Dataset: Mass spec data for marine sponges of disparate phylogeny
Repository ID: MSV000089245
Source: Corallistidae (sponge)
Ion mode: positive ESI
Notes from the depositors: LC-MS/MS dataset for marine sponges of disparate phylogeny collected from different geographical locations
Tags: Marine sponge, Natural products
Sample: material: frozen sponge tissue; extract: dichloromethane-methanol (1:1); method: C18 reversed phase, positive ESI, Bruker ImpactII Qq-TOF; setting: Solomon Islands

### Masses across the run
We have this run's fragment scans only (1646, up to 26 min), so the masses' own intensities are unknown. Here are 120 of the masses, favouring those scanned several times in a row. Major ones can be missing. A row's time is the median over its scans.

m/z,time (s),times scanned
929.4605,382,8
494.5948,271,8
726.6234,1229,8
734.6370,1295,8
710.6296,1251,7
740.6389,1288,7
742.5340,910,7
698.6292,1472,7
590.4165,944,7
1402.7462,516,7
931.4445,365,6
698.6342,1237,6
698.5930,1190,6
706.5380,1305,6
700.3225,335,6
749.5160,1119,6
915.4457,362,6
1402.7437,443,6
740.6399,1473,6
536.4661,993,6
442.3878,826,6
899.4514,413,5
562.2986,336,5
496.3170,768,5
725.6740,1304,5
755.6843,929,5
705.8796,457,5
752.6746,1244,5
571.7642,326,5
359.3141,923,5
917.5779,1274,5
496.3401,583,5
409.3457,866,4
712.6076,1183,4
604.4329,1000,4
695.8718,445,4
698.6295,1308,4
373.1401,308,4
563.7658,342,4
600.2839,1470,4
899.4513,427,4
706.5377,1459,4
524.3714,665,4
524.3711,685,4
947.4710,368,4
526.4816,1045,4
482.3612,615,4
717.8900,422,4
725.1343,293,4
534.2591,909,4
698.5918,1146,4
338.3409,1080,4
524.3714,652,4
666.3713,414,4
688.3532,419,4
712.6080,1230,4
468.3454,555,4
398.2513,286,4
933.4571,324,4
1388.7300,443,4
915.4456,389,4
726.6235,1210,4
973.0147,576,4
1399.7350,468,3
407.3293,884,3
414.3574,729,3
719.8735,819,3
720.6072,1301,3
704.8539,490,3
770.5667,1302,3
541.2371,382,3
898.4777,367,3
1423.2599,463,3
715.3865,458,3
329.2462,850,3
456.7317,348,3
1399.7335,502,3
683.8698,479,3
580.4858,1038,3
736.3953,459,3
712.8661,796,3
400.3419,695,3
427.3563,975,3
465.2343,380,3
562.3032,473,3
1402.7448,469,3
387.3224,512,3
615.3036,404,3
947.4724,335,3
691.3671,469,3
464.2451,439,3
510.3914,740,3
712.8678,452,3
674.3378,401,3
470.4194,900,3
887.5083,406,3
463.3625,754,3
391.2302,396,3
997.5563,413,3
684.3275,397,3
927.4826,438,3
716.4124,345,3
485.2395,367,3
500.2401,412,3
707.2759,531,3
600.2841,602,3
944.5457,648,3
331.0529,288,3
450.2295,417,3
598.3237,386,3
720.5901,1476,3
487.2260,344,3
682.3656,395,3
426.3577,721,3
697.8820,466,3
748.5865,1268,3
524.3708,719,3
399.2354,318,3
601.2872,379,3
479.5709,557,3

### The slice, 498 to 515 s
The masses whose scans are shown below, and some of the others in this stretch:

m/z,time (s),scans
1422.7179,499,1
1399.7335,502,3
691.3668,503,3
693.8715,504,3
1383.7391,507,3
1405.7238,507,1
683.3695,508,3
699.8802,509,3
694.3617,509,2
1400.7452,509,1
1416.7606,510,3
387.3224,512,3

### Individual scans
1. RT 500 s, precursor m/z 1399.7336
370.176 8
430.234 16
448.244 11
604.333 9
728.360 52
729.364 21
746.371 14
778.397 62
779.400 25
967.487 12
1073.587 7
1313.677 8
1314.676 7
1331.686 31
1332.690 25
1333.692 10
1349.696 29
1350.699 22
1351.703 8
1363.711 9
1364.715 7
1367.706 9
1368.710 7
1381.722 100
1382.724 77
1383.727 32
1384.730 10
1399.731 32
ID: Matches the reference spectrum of papuamide C. Formula C66H102N12O21, ion [M+H]+, structure CC=C(NC(=O)C(NC(=O)CNC(=O)C(C)(O)C(O)C=CC(C)=CC(C)CC)C(C)O)C(=O)NC(C(=O)NC1C(=O)NC(COC)C(=O)NCC(=O)NC(C)C(=O)N(C)C(C(C)O)C(=O)NC(C(OC)c2ccc(O)cc2)C(=O)N2CCCCC2C(=O)OC1C(C)C)C(C)C(C)C(N)=O. (Organic acids and derivatives > Peptidomimetics).
Annotated peaks:
- 1399.731 = C66H103N12O21+ (precursor)
- 1381.722 = C66H101N12O20+ (H2O lost)
- 1367.706 = C65H99N12O20+ (CH4O lost)
- 1363.711 = C66H99N12O19+ (2 H2O lost)
- 1349.696 = C65H97N12O19+

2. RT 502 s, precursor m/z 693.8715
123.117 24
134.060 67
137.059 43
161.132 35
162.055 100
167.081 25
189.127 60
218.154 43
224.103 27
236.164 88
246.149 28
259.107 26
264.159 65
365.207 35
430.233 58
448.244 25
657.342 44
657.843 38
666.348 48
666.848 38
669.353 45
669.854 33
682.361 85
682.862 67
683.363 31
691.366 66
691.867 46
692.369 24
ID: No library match. Formula: undetermined. Precursor loses 2 H2O to 657.843. By mass alone: 161.132 C12H17+, 123.117 C9H15+.

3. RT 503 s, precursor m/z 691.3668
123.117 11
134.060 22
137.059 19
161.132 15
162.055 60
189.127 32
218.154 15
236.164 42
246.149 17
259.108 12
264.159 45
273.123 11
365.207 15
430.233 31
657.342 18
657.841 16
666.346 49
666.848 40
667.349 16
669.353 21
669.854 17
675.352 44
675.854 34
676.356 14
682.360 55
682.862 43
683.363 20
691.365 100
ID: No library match. Formula: undetermined. By mass alone: 161.132 C12H17+, 123.117 C9H15+.

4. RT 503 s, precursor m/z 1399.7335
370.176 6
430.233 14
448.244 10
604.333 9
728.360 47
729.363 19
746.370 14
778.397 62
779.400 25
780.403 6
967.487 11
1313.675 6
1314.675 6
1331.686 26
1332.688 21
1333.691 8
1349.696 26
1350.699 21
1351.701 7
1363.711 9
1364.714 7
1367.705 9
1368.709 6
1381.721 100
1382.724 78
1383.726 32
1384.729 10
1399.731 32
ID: Level 2: papuamide C | C66H102N12O21 | [M+H]+ | CC=C(NC(=O)C(NC(=O)CNC(=O)C(C)(O)C(O)C=CC(C)=CC(C)CC)C(C)O)C(=O)NC(C(=O)NC1C(=O)NC(COC)C(=O)NCC(=O)NC(C)C(=O)N(C)C(C(C)O)C(=O)NC(C(OC)c2ccc(O)cc2)C(=O)N2CCCCC2C(=O)OC1C(C)C)C(C)C(C)C(N)=O. Class: Organic acids and derivatives > Peptidomimetics.
Annotated peaks:
- 1399.731 = C66H103N12O21+ (precursor)
- 1381.721 = C66H101N12O20+ (H2O lost)
- 1363.711 = C66H99N12O19+ (2 H2O lost)
- 1349.696 = C65H97N12O19+

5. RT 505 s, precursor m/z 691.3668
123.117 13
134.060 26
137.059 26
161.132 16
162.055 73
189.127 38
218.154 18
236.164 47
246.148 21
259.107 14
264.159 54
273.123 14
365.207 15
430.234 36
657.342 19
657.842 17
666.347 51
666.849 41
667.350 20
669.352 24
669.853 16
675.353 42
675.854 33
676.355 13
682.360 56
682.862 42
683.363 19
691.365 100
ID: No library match. Formula: undetermined. By mass alone: 161.132 C12H17+, 123.117 C9H15+.

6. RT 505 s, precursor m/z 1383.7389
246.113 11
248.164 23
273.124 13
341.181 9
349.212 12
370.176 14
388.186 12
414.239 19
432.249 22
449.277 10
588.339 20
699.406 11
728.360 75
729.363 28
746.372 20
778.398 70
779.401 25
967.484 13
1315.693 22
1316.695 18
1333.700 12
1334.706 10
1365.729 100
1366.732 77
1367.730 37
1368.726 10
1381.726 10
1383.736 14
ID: The ion is C66H103N12O20+. Confidence 0.96. Class: Peptidomimetics.
Annotated peaks:
- 1383.736 = C66H103N12O20+ (precursor)
- 1365.729 = C66H101N12O19+ (H2O lost)
- 1333.700 = C65H97N12O18+
- 248.164 = C15H22NO2+

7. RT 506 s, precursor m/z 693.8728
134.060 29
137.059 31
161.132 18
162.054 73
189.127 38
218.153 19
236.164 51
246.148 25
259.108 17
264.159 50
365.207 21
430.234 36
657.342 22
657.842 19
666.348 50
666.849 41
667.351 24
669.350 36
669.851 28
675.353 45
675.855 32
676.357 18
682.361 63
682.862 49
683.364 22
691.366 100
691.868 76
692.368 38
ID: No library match. Formula: undetermined. Precursor loses H2O to 675.855. By mass alone: 161.132 C12H17+.

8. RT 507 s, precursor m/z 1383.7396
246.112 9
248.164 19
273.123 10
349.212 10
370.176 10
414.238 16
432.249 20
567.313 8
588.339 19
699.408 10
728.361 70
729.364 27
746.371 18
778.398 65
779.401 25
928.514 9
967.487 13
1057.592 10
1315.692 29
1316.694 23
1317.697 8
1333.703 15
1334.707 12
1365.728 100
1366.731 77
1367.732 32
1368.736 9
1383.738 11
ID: The ion is C66H103N12O20+. Confidence 0.96. Class: Peptidomimetics.
Annotated peaks:
- 1383.738 = C66H103N12O20+ (precursor)
- 1365.728 = C66H101N12O19+ (H2O lost)
- 248.164 = C15H22NO2+

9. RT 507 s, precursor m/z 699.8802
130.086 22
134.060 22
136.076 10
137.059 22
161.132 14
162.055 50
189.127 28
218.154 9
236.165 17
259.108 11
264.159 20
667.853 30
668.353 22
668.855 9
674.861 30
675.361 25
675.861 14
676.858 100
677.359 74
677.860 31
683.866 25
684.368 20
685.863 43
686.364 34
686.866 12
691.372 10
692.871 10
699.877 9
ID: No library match. Formula: undetermined. Precursor loses CH4O to 667.853. By mass alone: 161.132 C12H17+.

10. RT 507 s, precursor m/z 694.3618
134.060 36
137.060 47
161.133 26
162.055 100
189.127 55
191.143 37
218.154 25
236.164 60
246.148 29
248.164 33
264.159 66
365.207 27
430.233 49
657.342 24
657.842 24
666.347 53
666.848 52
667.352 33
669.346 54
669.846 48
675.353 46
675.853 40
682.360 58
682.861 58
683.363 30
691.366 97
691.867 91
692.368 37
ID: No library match. Formula: undetermined. Precursor loses HCN to 667.352.

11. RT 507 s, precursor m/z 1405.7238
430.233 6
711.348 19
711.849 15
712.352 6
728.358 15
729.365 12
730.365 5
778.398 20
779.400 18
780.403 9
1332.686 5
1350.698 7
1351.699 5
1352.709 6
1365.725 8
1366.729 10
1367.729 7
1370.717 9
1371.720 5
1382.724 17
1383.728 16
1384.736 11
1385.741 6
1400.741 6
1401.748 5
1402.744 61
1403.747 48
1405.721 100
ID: The ion is C66H102N12NaO20+. This ion alone may not settle the call. Much of the strong signal is not assigned to this ion.

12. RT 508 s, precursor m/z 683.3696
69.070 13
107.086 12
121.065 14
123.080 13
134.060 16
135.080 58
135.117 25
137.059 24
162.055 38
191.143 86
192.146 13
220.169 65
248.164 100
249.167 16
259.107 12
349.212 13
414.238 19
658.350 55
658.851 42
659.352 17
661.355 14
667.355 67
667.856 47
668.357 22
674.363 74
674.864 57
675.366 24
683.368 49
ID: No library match. Formula: undetermined. By mass alone: 135.117 C10H15+, 107.086 C8H11+, 69.070 C5H9+.

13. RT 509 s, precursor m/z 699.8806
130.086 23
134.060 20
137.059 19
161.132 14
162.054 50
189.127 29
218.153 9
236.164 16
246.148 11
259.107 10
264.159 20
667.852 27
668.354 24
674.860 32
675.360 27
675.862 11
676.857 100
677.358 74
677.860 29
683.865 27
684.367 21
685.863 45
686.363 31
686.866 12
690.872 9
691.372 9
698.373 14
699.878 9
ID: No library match. Formula: undetermined. Precursor loses CH4O to 667.852. By mass alone: 161.132 C12H17+.

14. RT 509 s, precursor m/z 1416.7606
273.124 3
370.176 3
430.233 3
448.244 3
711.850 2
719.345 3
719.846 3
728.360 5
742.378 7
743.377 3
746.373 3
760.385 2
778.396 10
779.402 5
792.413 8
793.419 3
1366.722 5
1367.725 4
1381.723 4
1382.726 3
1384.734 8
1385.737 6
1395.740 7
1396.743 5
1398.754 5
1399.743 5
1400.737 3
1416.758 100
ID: Likely formula C66H105N13O21 ([M+H]+, ion C66H106N13O21+).

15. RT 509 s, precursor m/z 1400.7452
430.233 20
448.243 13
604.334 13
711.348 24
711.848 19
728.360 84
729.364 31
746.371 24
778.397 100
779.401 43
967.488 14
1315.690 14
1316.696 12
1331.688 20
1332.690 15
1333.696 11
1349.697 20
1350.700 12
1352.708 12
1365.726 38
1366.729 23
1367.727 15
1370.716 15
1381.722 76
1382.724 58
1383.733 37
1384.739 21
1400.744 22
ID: Tentative composition C66H103N12O21+. What was isolated is the M+1 isotope of that ion.

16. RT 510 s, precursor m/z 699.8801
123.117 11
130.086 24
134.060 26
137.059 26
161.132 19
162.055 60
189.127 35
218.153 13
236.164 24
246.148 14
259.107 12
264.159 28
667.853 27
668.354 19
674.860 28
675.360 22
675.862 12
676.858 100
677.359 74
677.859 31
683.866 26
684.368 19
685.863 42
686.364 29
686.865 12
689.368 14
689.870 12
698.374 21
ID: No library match. Formula: undetermined. Precursor loses CH4O to 667.853. By mass alone: 161.132 C12H17+, 123.117 C9H15+.

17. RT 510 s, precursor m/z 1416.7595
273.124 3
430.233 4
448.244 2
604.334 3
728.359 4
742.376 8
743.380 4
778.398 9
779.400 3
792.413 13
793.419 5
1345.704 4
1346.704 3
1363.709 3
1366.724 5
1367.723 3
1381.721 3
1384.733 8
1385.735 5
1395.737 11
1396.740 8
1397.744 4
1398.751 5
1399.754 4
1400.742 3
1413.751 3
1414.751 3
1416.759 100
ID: Likely formula C66H105N13O21 ([M+H]+, ion C66H106N13O21+).

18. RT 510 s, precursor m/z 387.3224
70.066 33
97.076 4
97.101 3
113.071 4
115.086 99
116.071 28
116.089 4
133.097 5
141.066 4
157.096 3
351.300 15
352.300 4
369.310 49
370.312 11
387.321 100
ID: [M+H]+ of C21H42N2O4; a weak lead is 3-hydroxyhexadecanoyl ornithine, CCCCCCCCCCCCCC(O)CC(=O)NC(CCCN)C(=O)O or something close to it. Confidence 0.55. Class: Carboxylic acids and derivatives.
Annotated peaks:
- 387.321 = C21H43N2O4+ (precursor)
- 369.310 = C21H41N2O3+ (H2O lost)
- 351.300 = C21H39N2O2+ (2 H2O lost)
- 133.097 = C5H13N2O2+
- 116.071 = C5H10NO2+
- 115.086 = C5H11N2O+
- 113.071 = C5H9N2O+
- 70.066 = C4H8N+

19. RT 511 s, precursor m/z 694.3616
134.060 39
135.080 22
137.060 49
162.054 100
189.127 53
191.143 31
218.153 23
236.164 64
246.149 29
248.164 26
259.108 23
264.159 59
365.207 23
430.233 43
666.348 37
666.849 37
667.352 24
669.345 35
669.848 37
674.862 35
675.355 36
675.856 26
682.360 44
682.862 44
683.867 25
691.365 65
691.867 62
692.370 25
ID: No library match. Formula: undetermined. Precursor loses HCN to 667.352.

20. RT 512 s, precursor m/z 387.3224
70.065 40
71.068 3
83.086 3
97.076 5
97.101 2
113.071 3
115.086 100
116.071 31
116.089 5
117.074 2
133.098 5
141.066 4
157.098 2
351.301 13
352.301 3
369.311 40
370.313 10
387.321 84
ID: [M+H]+ of C21H42N2O4; a weak lead is 3-hydroxyhexadecanoyl ornithine, CCCCCCCCCCCCCC(O)CC(=O)NC(CCCN)C(=O)O or something close to it. Confidence 0.55. Class: Carboxylic acids and derivatives.
Annotated peaks:
- 387.321 = C21H43N2O4+ (precursor)
- 369.311 = C21H41N2O3+ (H2O lost)
- 351.301 = C21H39N2O2+ (2 H2O lost)
- 133.098 = C5H13N2O2+
- 116.071 = C5H10NO2+
- 115.086 = C5H11N2O+
- 97.076 = C5H9N2+
- 70.065 = C4H8N+

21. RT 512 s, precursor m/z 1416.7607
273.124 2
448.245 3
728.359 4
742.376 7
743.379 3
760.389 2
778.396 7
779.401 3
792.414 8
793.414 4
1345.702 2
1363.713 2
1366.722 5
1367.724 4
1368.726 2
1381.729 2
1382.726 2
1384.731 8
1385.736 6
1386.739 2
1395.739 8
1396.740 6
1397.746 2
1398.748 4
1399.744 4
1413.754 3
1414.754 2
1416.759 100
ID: Likely formula C66H105N13O21 ([M+H]+, ion C66H106N13O21+).

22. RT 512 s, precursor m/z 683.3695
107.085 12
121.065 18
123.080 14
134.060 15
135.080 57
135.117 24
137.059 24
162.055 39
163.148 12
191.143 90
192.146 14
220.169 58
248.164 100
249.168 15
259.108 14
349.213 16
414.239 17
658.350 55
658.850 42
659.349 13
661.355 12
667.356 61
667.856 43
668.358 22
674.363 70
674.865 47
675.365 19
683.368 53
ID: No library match. Formula: undetermined. By mass alone: 163.148 C12H19+, 135.117 C10H15+.

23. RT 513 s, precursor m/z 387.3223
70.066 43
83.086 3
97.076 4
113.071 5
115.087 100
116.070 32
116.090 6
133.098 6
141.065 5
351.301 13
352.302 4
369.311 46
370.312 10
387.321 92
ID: Formula C21H42N2O4, ion [M+H]+. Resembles 3-hydroxyhexadecanoyl ornithine (CCCCCCCCCCCCCC(O)CC(=O)NC(CCCN)C(=O)O) but not peak for peak; possibly an isomer. Alternative with the same formula: (3-hydroxypentadecanoyl)lysine.
Annotated peaks:
- 387.321 = C21H43N2O4+ (precursor)
- 369.311 = C21H41N2O3+ (H2O lost)
- 351.301 = C21H39N2O2+ (2 H2O lost)
- 133.098 = C5H13N2O2+
- 116.070 = C5H10NO2+
- 115.087 = C5H11N2O+
- 113.071 = C5H9N2O+
- 83.086 = C6H11+
- 70.066 = C4H8N+

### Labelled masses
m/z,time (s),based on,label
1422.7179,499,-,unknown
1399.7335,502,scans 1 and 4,"putatively papuamide C, C66H102N12O21 [M+H]+"
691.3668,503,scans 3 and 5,unknown
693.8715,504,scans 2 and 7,unknown
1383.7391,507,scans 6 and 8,C66H103N12O20+
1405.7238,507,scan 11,probably C66H102N12NaO20+ (the spectrum may be mixed)
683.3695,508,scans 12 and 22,unknown
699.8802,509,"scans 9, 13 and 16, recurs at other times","unknown (perhaps background, or a peak's tail)"
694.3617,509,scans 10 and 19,unknown
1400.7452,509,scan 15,perhaps an isotope peak of C66H103N12O21+
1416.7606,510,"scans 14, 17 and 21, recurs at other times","probably C66H105N13O21 [M+H]+ (perhaps background, or a peak's tail)"
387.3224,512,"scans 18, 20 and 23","tentatively 3-hydroxyhexadecanoyl ornithine or an isomer, C21H42N2O4 [M+H]+"